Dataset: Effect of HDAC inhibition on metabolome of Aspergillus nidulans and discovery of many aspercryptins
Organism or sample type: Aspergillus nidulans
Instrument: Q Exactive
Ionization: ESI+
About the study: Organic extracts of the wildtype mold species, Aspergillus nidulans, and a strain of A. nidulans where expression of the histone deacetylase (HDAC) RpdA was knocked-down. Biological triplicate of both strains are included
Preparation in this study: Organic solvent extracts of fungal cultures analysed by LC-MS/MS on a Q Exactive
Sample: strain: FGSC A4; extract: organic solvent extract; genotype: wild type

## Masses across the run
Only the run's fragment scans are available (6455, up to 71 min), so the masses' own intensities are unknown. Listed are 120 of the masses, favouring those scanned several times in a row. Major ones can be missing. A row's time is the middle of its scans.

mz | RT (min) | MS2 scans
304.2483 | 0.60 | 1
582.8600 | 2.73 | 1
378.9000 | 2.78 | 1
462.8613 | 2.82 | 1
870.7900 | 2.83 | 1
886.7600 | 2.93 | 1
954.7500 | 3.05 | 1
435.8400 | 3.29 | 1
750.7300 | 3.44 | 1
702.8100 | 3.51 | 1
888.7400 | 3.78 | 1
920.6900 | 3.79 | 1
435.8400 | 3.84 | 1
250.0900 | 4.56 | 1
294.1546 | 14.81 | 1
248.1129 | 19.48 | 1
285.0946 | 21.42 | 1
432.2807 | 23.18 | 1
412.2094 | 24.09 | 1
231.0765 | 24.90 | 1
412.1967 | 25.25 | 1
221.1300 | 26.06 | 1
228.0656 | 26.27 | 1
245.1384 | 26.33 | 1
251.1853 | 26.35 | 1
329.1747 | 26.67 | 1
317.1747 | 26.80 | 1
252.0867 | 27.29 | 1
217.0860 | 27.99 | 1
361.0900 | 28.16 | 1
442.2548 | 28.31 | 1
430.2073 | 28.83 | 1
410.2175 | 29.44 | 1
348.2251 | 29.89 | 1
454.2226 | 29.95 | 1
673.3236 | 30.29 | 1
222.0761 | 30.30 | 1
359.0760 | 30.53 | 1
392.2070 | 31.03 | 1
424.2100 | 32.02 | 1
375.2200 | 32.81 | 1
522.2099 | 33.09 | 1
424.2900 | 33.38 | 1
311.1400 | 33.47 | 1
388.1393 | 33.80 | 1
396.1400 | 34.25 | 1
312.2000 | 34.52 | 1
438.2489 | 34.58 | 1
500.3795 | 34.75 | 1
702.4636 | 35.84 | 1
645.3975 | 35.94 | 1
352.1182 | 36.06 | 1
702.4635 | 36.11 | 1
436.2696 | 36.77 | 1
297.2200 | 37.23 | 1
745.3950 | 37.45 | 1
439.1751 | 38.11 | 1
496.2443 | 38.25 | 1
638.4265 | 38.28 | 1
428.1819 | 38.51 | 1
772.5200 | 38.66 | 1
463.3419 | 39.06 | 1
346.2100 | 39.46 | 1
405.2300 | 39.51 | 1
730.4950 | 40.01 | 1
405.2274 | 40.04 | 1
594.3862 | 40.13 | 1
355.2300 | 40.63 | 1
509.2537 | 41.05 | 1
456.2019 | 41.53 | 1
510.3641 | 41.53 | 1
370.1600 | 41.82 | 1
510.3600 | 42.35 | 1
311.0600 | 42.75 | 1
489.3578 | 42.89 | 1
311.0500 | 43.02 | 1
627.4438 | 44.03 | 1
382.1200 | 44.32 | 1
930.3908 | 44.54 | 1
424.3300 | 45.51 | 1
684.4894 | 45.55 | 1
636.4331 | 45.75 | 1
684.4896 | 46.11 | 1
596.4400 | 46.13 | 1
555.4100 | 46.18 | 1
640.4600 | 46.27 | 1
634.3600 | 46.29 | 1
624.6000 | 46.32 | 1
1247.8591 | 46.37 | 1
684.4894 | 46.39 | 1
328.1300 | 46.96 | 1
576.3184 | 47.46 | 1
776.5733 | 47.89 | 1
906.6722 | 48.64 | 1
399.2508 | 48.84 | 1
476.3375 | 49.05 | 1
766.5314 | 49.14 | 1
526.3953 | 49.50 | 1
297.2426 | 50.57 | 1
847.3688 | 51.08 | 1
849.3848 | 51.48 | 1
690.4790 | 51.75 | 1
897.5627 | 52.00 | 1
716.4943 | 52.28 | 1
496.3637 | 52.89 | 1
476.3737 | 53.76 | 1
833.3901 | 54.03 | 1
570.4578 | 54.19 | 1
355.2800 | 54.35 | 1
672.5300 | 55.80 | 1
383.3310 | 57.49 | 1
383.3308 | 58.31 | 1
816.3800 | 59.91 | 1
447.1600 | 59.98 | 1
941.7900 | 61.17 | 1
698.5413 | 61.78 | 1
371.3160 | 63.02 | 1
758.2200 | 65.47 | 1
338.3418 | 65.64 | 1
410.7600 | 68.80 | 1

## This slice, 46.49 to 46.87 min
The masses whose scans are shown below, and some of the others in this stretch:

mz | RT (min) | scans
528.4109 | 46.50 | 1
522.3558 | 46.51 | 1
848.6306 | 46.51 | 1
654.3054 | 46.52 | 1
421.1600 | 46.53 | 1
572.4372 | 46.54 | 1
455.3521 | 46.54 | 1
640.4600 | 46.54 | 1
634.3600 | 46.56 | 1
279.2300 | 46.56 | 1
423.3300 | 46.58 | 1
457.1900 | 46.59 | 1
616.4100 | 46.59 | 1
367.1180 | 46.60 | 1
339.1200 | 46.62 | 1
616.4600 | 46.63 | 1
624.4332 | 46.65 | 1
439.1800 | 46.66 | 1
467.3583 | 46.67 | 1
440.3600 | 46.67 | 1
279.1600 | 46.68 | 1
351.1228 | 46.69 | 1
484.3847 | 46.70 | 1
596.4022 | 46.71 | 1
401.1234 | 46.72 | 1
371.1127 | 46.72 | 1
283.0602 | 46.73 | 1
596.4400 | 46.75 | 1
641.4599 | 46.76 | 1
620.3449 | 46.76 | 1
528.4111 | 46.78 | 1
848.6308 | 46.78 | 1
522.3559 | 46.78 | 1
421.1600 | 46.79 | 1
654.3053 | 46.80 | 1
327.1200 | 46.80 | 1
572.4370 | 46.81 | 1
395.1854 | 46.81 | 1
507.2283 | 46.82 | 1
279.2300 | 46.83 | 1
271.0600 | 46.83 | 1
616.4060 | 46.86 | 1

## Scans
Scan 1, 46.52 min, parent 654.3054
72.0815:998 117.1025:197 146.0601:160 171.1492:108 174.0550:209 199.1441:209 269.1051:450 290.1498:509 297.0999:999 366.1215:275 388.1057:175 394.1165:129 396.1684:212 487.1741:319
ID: Tentative composition C34H45ClN5O6+. (p = 0.59).
Peak assignments: 72.0815 C4H10N+; 117.1025 C5H13N2O+; 146.0601 C9H8NO+; 171.1492 C9H19N2O+; 199.1441 C10H19N2O2+; 290.1498 C15H20N3O3+; 388.1057 C19H19ClN3O4+; 487.1741 C24H28ClN4O5+ loss of C10H17NO

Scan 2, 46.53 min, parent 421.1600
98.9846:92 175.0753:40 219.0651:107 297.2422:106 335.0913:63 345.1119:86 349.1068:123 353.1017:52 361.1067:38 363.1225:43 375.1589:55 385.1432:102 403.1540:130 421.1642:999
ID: No confident match or formula.

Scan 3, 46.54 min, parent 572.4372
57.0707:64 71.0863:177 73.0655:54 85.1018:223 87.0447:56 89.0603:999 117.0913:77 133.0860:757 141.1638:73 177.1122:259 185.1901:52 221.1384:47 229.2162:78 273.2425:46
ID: Tentatively CCCCCCCCCCOCCOCCOCCOCCOCCOCCOCCOCCOCCO or a related isomer (C28H58O10, [M+NH4]+). (p = 0.54). Class: Organooxygen compounds.
Peak assignments: 57.0707 C4H9+; 71.0863 C5H11+; 73.0655 C4H9O+; 85.1018 C6H13+; 87.0447 C4H7O2+; 89.0603 C4H9O2+; 117.0913 C6H13O2+; 133.0860 C6H13O3+; 141.1638 C10H21+; 177.1122 C8H17O4+; 185.1901 C12H25O+; 221.1384 C10H21O5+; 229.2162 C14H29O2+; 273.2425 C16H33O3+

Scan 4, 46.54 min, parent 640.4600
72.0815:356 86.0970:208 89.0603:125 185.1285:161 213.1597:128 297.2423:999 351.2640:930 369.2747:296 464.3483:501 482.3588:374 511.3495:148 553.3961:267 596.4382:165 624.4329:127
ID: Small ions: 89.0603 C4H9O2+, 86.0970 C5H12N+, 72.0815 C4H10N+. Often a marker: 86.0970 (leucine or isoleucine immonium); isomers are possible.

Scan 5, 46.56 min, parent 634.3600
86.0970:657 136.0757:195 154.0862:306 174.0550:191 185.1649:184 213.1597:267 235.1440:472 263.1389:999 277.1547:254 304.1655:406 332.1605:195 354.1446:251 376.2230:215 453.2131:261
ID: Ion C35H48N5O6+, likely [M+H]+ of C35H47N5O6; structure open. (p = 0.84). Class: Carboxylic acids and derivatives. A better scan would help confirm this.
Peak assignments: 86.0970 C5H12N+; 136.0757 C8H10NO+; 154.0862 C8H12NO2+; 174.0550 C10H8NO2+; 185.1649 C10H21N2O+; 213.1597 C11H21N2O2+; 235.1440 C13H19N2O2+; 263.1389 C14H19N2O3+; 277.1547 C15H21N2O3+; 304.1655 C16H22N3O3+; 332.1605 C17H22N3O4+; 354.1446 C19H20N3O4+; 376.2230 C20H30N3O4+; 453.2131 C24H29N4O5+ loss of C11H19NO

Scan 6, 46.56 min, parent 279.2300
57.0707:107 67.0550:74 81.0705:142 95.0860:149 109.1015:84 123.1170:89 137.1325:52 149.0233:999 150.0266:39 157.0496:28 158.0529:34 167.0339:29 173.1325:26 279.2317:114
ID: Tentative composition C18H31O2+. Much of the strong signal is not assigned to this ion.

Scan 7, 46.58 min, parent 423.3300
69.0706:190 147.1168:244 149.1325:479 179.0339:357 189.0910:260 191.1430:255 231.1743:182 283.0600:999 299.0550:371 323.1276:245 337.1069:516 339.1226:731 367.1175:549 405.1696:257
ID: Small ions: 149.1325 C11H17+, 147.1168 C11H15+, 69.0706 C5H9+.

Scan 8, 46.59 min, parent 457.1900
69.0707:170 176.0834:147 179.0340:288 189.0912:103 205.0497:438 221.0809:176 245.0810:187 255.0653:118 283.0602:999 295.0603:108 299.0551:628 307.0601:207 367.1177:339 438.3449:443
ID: Small ions: 69.0707 C5H9+.

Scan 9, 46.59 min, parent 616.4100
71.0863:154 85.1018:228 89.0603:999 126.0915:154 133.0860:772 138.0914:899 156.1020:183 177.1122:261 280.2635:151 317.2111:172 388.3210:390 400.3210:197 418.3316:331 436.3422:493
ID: Small ions: 89.0603 C4H9O2+, 85.1018 C6H13+, 71.0863 C5H11+. Often a marker: 89.0603 (polyethylene glycol unit); isomers are possible.

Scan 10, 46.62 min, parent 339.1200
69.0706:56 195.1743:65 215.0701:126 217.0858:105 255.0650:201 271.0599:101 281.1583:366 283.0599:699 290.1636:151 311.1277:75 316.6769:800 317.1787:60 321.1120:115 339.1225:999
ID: Small ions: 69.0706 C5H9+.

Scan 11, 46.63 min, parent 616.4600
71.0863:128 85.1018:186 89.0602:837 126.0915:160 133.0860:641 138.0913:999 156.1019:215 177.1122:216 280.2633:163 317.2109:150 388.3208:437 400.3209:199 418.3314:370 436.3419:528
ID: Small ions: 89.0602 C4H9O2+, 85.1018 C6H13+, 71.0863 C5H11+. Often a marker: 89.0602 (polyethylene glycol unit); isomers are possible.

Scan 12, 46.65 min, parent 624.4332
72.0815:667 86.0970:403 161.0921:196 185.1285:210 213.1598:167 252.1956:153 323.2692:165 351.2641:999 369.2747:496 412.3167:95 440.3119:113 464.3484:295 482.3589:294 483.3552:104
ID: Tentatively emericellamide F, CCCCCCCCC(C)C1CC(=O)NCC(=O)NC(C(C)C)C(=O)NC(CC(C)C)C(=O)NC(C)C(=O)NC(C)C(=O)O1 or a related isomer (C32H57N5O7, [M+H]+). (p = 0.51). Class: Peptidomimetics.
Peak assignments: 72.0815 C4H10N+; 86.0970 C5H12N+; 161.0921 C6H13N2O3+; 185.1285 C9H17N2O2+; 213.1598 C11H21N2O2+; 252.1956 C15H26NO2+; 323.2692 C19H35N2O2+; 351.2641 C20H35N2O3+; 369.2747 C20H37N2O4+; 412.3167 C22H42N3O4+; 440.3119 C23H42N3O5+ loss of C9H16N2O2; 464.3484 C26H46N3O4+ loss of C6H12N2O3; 482.3589 C26H48N3O5+ loss of C6H10N2O2; 483.3552 C25H47N4O5+ loss of C7H11NO2
Candidates for C32H57N5O7 [M+H]+, with the chance of each: emericellamide F, CCCCCCCCC(C)C1CC(=O)NCC(=O)NC(C(C)C)C(=O)NC(CC(C)C)C(=O)NC(C)C(=O)NC(C)C(=O)O1 0.24; emericellamide E, CCCCCCCCCC1OC(=O)C(C)NC(=O)C(C)NC(=O)C(CC(C)C)NC(=O)C(C(C)C)NC(=O)CNC(=O)C1C 0.11; other 0.65

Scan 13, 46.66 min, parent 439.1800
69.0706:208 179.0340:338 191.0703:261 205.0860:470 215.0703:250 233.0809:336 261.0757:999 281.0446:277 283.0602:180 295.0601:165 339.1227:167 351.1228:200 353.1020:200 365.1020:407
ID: Reads as metal adduct ion. (p = 0.58)

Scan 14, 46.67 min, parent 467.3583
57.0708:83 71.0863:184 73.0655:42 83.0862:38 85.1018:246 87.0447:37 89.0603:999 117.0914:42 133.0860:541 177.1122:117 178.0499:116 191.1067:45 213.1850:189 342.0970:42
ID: Ion C24H51O8+, likely [M+H]+ of C24H50O8; structure open. (p = 0.95). Class: Organooxygen compounds.
Peak assignments: 57.0708 C4H9+; 71.0863 C5H11+; 73.0655 C4H9O+; 85.1018 C6H13+; 89.0603 C4H9O2+; 117.0914 C6H13O2+; 133.0860 C6H13O3+; 177.1122 C8H17O4+; 191.1067 C12H15O2+; 213.1850 C13H25O2+
Candidates for C24H50O8 [M+H]+, with the chance of each: CCCCCCCCCCOCCOCCOCCOCCOCCOCCOCCO 0.47; other 0.53

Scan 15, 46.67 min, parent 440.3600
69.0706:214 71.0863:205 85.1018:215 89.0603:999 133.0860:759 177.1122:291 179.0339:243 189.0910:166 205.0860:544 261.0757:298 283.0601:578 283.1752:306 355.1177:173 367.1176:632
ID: Composition C22H50NO7+; not identified further. A better scan would help confirm this.

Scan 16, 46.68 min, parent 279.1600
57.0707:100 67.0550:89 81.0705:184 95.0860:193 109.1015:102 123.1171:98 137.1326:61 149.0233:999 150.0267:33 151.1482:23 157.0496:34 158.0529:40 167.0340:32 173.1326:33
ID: Ion C16H23O4+, likely [M+H]+ of C16H22O4; structure open. (p = 0.97). Class: Benzene and substituted derivatives.
Peak assignments: 57.0707 C4H9+; 67.0550 C5H7+; 81.0705 C6H9+ loss of C10H14O4; 95.0860 C7H11+ loss of C9H12O4; 109.1015 C8H13+ loss of C8H10O4; 123.1171 C9H15+ loss of C7H8O4; 137.1326 C10H17+ loss of C6H6O4; 149.0233 C8H5O3+ loss of C8H18O

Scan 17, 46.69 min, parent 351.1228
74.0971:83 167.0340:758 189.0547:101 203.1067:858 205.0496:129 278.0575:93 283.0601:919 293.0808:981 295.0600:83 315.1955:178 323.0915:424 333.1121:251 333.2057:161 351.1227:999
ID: Composition C21H19O5+; not identified further. (p = 0.99).
Peak assignments: 167.0340 C8H7O4+ loss of C13H12O; 189.0547 C11H9O3+ loss of C10H10O2; 203.1067 C13H15O2+ loss of C8H4O3; 205.0496 C11H9O4+ loss of C10H10O; 283.0601 C16H11O5+ loss of C5H8; 293.0808 C18H13O4+ loss of C3H6O; 295.0600 C17H11O5+ loss of C4H8; 323.0915 C19H15O5+ loss of C2H4; 333.1121 C21H17O4+ loss of H2O; 351.1227 C21H19O5+ precursor

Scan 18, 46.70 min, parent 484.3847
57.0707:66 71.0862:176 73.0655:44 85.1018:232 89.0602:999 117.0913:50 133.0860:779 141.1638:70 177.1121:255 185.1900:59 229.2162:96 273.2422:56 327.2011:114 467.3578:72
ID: Appears at about the same time as scan 14, and the two masses fit one molecule, C24H50O8, as [M+H]+ there and [M+NH4]+ here. Tentatively CCCCCCCCCCOCCOCCOCCOCCOCCOCCOCCO or a related isomer (C24H50O8, [M+NH4]+). (p = 0.68). Class: Organooxygen compounds.
Peak assignments: 57.0707 C4H9+; 71.0862 C5H11+; 73.0655 C4H9O+; 85.1018 C6H13+; 89.0602 C4H9O2+; 117.0913 C6H13O2+; 133.0860 C6H13O3+; 141.1638 C10H21+; 177.1121 C8H17O4+; 185.1900 C12H25O+; 229.2162 C14H29O2+; 327.2011 C14H31O8+ loss of C10H23N; 467.3578 C24H51O8+ loss of NH3

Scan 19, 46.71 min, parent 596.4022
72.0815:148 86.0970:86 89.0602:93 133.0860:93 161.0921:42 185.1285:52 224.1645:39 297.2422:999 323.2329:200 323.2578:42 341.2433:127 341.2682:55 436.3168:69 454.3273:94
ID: Ion C30H54N5O7+, likely [M+H]+ of C30H53N5O7; structure open. (p = 0.85).
Peak assignments: 72.0815 C4H10N+; 86.0970 C5H12N+; 161.0921 C6H13N2O3+; 185.1285 C9H17N2O2+; 297.2422 C18H33O3+; 323.2329 C18H31N2O3+; 341.2433 C18H33N2O4+; 436.3168 C24H42N3O4+ loss of C6H12N2O3; 454.3273 C24H44N3O5+ loss of C6H10N2O2

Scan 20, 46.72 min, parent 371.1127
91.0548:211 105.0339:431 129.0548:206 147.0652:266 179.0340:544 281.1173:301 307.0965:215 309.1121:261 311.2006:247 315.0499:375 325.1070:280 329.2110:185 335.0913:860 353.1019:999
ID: Composition C20H19O7+; not identified further. (p = 0.99).
Peak assignments: 91.0548 C7H7+; 105.0339 C7H5O+; 129.0548 C6H9O3+; 147.0652 C6H11O4+; 179.0340 C9H7O4+ loss of C11H12O3; 281.1173 C18H17O3+ loss of C2H2O4; 307.0965 C19H15O4+ loss of CH2O2 + H2O; 309.1121 C19H17O4+ loss of CH2O3; 315.0499 C16H11O7+ loss of C4H8; 325.1070 C19H17O5+ loss of CH2O2; 335.0913 C20H15O5+ loss of 2 H2O; 353.1019 C20H17O6+ loss of H2O

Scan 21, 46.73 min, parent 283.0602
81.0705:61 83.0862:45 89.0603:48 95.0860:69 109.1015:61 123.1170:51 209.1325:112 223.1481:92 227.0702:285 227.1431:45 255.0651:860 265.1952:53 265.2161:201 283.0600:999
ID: Ion C16H11O5+, likely [M+H]+ of C16H10O5; structure open. (p = 0.84).
Peak assignments: 227.0702 C14H11O3+ loss of C2O2; 255.0651 C15H11O4+ loss of CO; 283.0600 C16H11O5+ precursor

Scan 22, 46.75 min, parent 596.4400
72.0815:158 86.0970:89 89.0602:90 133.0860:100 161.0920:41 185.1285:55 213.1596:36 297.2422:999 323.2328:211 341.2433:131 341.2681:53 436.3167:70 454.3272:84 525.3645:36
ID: Small ions: 89.0602 C4H9O2+, 86.0970 C5H12N+, 72.0815 C4H10N+.

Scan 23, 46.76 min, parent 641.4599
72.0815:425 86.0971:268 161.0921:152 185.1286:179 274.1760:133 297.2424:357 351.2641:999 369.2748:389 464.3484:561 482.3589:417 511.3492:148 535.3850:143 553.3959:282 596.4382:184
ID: Ion C32H61N6O7+, likely [M+NH4]+ of C32H57N5O7; structure open. (p = 1.00). Class: Peptidomimetics.
Peak assignments: 72.0815 C4H10N+; 86.0971 C5H12N+; 161.0921 C6H13N2O3+; 185.1286 C9H17N2O2+; 274.1760 C12H24N3O4+; 297.2424 C18H33O3+; 351.2641 C20H35N2O3+; 369.2748 C20H37N2O4+; 464.3484 C26H46N3O4+ loss of C6H15N3O3; 511.3492 C26H47N4O6+ loss of C6H14N2O; 553.3959 C29H53N4O6+ loss of C3H8N2O; 596.4382 C31H58N5O6+ loss of CH3NO
Candidates for C32H57N5O7 [M+NH4]+, with the chance of each: emericellamide F, CCCCCCCCC(C)C1CC(=O)NCC(=O)NC(C(C)C)C(=O)NC(CC(C)C)C(=O)NC(C)C(=O)NC(C)C(=O)O1 0.07; emericellamide E, CCCCCCCCCC1OC(=O)C(C)NC(=O)C(C)NC(=O)C(CC(C)C)NC(=O)C(C(C)C)NC(=O)CNC(=O)C1C 0.03; other 0.90

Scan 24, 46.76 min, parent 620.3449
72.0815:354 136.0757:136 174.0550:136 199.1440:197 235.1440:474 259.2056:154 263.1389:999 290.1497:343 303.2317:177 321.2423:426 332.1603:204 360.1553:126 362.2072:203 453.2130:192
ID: Ion C34H46N5O6+, likely [M+H]+ of C34H45N5O6; structure open. (p = 0.82). Class: Carboxylic acids and derivatives.
Peak assignments: 72.0815 C4H10N+; 136.0757 C8H10NO+; 174.0550 C10H8NO2+; 199.1440 C10H19N2O2+; 235.1440 C13H19N2O2+; 259.2056 C18H27O+; 263.1389 C14H19N2O3+; 290.1497 C15H20N3O3+; 303.2317 C20H31O2+; 321.2423 C20H33O3+; 332.1603 C17H22N3O4+; 360.1553 C18H22N3O5+; 362.2072 C19H28N3O4+; 453.2130 C24H29N4O5+ loss of C10H17NO
Candidates for C34H45N5O6 [M+H]+, with the chance of each: C=CC(C)(C)Nc1ccccc1C(=O)CC1NC(=O)C(C(C)C)NC(=O)C(C(C)C)NC(=O)C(Cc2ccc(O)cc2)NC1=O (in silico) 0.12; other 0.88

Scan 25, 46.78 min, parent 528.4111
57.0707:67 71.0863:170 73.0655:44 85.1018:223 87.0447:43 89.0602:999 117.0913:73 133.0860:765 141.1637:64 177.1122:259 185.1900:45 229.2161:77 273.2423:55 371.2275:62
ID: Likely CCCCCCCCCCOCCOCCOCCOCCOCCOCCOCCOCCO or a close isomer (C26H54O9, [M+NH4]+). (p = 0.71). Class: Organooxygen compounds.
Peak assignments: 57.0707 C4H9+; 71.0863 C5H11+; 73.0655 C4H9O+; 85.1018 C6H13+; 87.0447 C4H7O2+; 89.0602 C4H9O2+; 117.0913 C6H13O2+; 133.0860 C6H13O3+; 141.1637 C10H21+; 177.1122 C8H17O4+; 185.1900 C12H25O+; 229.2161 C14H29O2+; 273.2423 C16H33O3+; 371.2275 C16H35O9+ loss of C10H23N

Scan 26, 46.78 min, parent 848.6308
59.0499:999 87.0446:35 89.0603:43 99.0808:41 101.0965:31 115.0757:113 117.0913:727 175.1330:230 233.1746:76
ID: [M+NH4]+ of C42H86O15, probably CC(O)COC(C)COC(C)COC(C)COC(C)COC(C)COC(C)COC(C)COC(C)COC(C)COC(C)COC(C)COC(C)COC(C)CO. (p = 0.79). Class: Organooxygen compounds.
Peak assignments: 59.0499 C3H7O+; 89.0603 C4H9O2+ from *COC(C)CO; 99.0808 C6H11O+; 115.0757 C6H11O2+; 117.0913 C6H13O2+; 175.1330 C9H19O3+; 233.1746 C12H25O4+
Candidates for C42H86O15 [M+NH4]+, with the chance of each: CC(O)COC(C)COC(C)COC(C)COC(C)COC(C)COC(C)COC(C)COC(C)COC(C)COC(C)COC(C)COC(C)COC(C)CO 0.79; other 0.21

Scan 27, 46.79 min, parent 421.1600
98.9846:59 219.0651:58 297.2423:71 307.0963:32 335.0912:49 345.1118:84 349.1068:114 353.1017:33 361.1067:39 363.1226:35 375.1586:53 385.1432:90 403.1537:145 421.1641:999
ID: Not annotated.

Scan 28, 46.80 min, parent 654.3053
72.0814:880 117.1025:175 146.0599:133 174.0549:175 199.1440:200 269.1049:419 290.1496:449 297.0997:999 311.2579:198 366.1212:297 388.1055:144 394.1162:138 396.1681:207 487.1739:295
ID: Tentative composition C34H45ClN5O6+. (p = 0.59).
Peak assignments: 72.0814 C4H10N+; 117.1025 C5H13N2O+; 146.0599 C9H8NO+; 199.1440 C10H19N2O2+; 290.1496 C15H20N3O3+; 311.2579 C19H35O3+; 388.1055 C19H19ClN3O4+; 487.1739 C24H28ClN4O5+ loss of C10H17NO

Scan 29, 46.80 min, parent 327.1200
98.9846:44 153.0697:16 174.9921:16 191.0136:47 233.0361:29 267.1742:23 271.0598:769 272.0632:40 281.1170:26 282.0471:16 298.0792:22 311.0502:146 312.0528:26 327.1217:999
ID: Tentative composition C17H20NaO5+. (p = 0.55).
Peak assignments: 271.0598 C13H12NaO5+ loss of C4H8; 327.1217 C17H20NaO5+ precursor

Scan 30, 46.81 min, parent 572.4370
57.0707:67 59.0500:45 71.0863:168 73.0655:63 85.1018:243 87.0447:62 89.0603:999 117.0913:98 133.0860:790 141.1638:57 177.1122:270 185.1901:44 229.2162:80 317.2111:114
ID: Tentatively CCCCCCCCCCOCCOCCOCCOCCOCCOCCOCCOCCOCCO or a related isomer (C28H58O10, [M+NH4]+). (p = 0.52). Class: Organooxygen compounds.
Peak assignments: 57.0707 C4H9+; 59.0500 C3H7O+; 71.0863 C5H11+; 73.0655 C4H9O+; 85.1018 C6H13+; 87.0447 C4H7O2+; 89.0603 C4H9O2+; 117.0913 C6H13O2+; 133.0860 C6H13O3+; 141.1638 C10H21+; 177.1122 C8H17O4+; 185.1901 C12H25O+; 229.2162 C14H29O2+

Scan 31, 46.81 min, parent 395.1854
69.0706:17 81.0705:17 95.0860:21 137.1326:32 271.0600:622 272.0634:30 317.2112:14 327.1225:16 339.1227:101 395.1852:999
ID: Ion C24H27O5+, likely [M+H]+ of C24H26O5; structure open. (p = 0.76).
Peak assignments: 137.1326 C10H17+; 271.0600 C15H11O5+ loss of C9H16; 339.1227 C20H19O5+ loss of C4H8; 395.1852 C24H27O5+ precursor

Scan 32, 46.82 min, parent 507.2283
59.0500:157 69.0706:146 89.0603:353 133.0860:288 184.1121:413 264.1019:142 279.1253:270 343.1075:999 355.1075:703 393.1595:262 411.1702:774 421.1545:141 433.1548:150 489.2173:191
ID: Ion C32H31N2O4+, likely [M+H]+ of C32H30N2O4; structure open. (p = 0.94).
Peak assignments: 59.0500 C3H7O+; 69.0706 C5H9+; 184.1121 C13H14N+; 264.1019 C17H14NO2+; 279.1253 C18H17NO2+•; 343.1075 C21H15N2O3+ loss of C11H16O; 355.1075 C22H15N2O3+ loss of C10H16O; 393.1595 C26H21N2O2+ loss of C6H10O2; 411.1702 C26H23N2O3+ loss of C6H8O; 421.1545 C27H21N2O3+ loss of C5H10O; 433.1548 C28H21N2O3+ loss of C4H10O; 489.2173 C32H29N2O3+ loss of H2O

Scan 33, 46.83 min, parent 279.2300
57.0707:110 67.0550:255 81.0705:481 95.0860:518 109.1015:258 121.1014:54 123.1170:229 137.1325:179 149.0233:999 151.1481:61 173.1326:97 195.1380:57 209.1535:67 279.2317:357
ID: Tentative composition C18H31O2+. (p = 0.79).
Peak assignments: 57.0707 C4H9+; 67.0550 C5H7+; 81.0705 C6H9+ loss of C12H22O2; 95.0860 C7H11+ loss of C11H20O2; 109.1015 C8H13+ loss of C10H18O2; 121.1014 C9H13+ loss of C9H18O2; 123.1170 C9H15+ loss of C9H16O2; 137.1325 C10H17+ loss of C8H14O2; 151.1481 C11H19+ loss of C7H12O2; 195.1380 C12H19O2+ loss of C6H12; 209.1535 C13H21O2+ loss of C5H10; 279.2317 C18H31O2+ precursor

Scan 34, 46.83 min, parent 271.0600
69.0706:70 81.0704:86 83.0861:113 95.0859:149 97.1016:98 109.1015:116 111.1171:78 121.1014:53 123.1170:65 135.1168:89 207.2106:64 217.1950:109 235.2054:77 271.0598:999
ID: Small ions: 83.0861 C6H11+, 81.0704 C6H9+, 69.0706 C5H9+.

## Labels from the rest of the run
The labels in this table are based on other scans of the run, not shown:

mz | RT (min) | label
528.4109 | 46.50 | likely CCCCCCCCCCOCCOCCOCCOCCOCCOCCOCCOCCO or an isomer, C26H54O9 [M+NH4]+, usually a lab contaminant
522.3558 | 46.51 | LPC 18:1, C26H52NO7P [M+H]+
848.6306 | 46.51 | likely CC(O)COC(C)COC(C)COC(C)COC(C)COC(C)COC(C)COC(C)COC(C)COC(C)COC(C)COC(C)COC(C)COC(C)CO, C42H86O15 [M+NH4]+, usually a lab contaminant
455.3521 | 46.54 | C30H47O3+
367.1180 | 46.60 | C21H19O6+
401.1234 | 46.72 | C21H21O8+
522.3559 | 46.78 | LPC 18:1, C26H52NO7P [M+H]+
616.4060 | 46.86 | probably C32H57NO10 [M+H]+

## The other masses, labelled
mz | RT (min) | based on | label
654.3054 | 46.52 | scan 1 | tentatively C34H45ClN5O6+
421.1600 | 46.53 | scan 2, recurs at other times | unlabelled (perhaps background, or a peak's tail)
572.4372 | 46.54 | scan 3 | tentatively CCCCCCCCCCOCCOCCOCCOCCOCCOCCOCCOCCOCCO or an isomer, C28H58O10 [M+NH4]+, usually a lab contaminant
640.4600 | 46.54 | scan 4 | unlabelled
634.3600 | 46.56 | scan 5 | probably C35H47N5O6 [M+H]+
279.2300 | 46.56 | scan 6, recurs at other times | tentatively C18H31O2+ (the spectrum may be mixed) (perhaps background, or a peak's tail)
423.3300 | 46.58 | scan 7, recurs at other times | unlabelled (perhaps background, or a peak's tail)
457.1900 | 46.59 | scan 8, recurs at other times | unlabelled (perhaps background, or a peak's tail)
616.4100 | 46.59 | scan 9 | unlabelled
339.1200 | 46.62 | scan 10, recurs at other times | unlabelled (perhaps background, or a peak's tail)
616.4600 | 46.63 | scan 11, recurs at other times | unlabelled (perhaps background, or a peak's tail)
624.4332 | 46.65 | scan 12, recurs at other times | tentatively emericellamide F or an isomer, C32H57N5O7 [M+H]+ (perhaps background, or a peak's tail)
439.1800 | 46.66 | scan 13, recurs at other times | probably a metal adduct ion (perhaps background, or a peak's tail)
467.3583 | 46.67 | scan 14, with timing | probably [M+H]+ of the molecule that gives 484.3847 (tentatively CCCCCCCCCCOCCOCCOCCOCCOCCOCCOCCO or an isomer), usually a lab contaminant
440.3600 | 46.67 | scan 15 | probably C22H50NO7+
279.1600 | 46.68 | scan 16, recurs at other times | probably C16H22O4 [M+H]+ (perhaps background, or a peak's tail)
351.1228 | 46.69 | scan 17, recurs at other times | C21H19O5+ (perhaps background, or a peak's tail)
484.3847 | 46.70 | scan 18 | tentatively CCCCCCCCCCOCCOCCOCCOCCOCCOCCOCCO or an isomer, C24H50O8 [M+NH4]+, usually a lab contaminant
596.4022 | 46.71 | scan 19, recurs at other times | probably C30H53N5O7 [M+H]+ (perhaps background, or a peak's tail)
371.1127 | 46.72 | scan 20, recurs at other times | C20H19O7+ (perhaps background, or a peak's tail)
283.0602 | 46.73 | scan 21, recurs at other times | probably C16H10O5 [M+H]+ (perhaps background, or a peak's tail)
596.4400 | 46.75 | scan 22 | unlabelled
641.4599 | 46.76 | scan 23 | probably C32H57N5O7 [M+NH4]+
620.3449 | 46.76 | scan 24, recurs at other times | probably C34H45N5O6 [M+H]+ (perhaps background, or a peak's tail)
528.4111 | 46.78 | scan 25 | likely CCCCCCCCCCOCCOCCOCCOCCOCCOCCOCCOCCO or an isomer, C26H54O9 [M+NH4]+, usually a lab contaminant
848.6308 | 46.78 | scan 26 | likely CC(O)COC(C)COC(C)COC(C)COC(C)COC(C)COC(C)COC(C)COC(C)COC(C)COC(C)COC(C)COC(C)COC(C)CO, C42H86O15 [M+NH4]+, usually a lab contaminant
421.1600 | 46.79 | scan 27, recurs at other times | unlabelled (perhaps background, or a peak's tail)
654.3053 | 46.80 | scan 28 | tentatively C34H45ClN5O6+
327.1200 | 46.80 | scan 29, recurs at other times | tentatively C17H20NaO5+ (perhaps background, or a peak's tail)
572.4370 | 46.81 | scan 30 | tentatively CCCCCCCCCCOCCOCCOCCOCCOCCOCCOCCOCCOCCO or an isomer, C28H58O10 [M+NH4]+, usually a lab contaminant
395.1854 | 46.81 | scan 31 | probably C24H26O5 [M+H]+
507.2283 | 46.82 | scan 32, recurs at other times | probably C32H30N2O4 [M+H]+ (perhaps background, or a peak's tail)
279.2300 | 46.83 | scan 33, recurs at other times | tentatively C18H31O2+ (perhaps background, or a peak's tail)
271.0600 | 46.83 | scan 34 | unlabelled

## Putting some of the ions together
- At 46.70 min, 2 masses probably come from one molecule, tentatively CCCCCCCCCCOCCOCCOCCOCCOCCOCCOCCO or an isomer (C24H50O8), usually a lab contaminant: 484.3847 [M+NH4]+ and 467.3583 [M+H]+.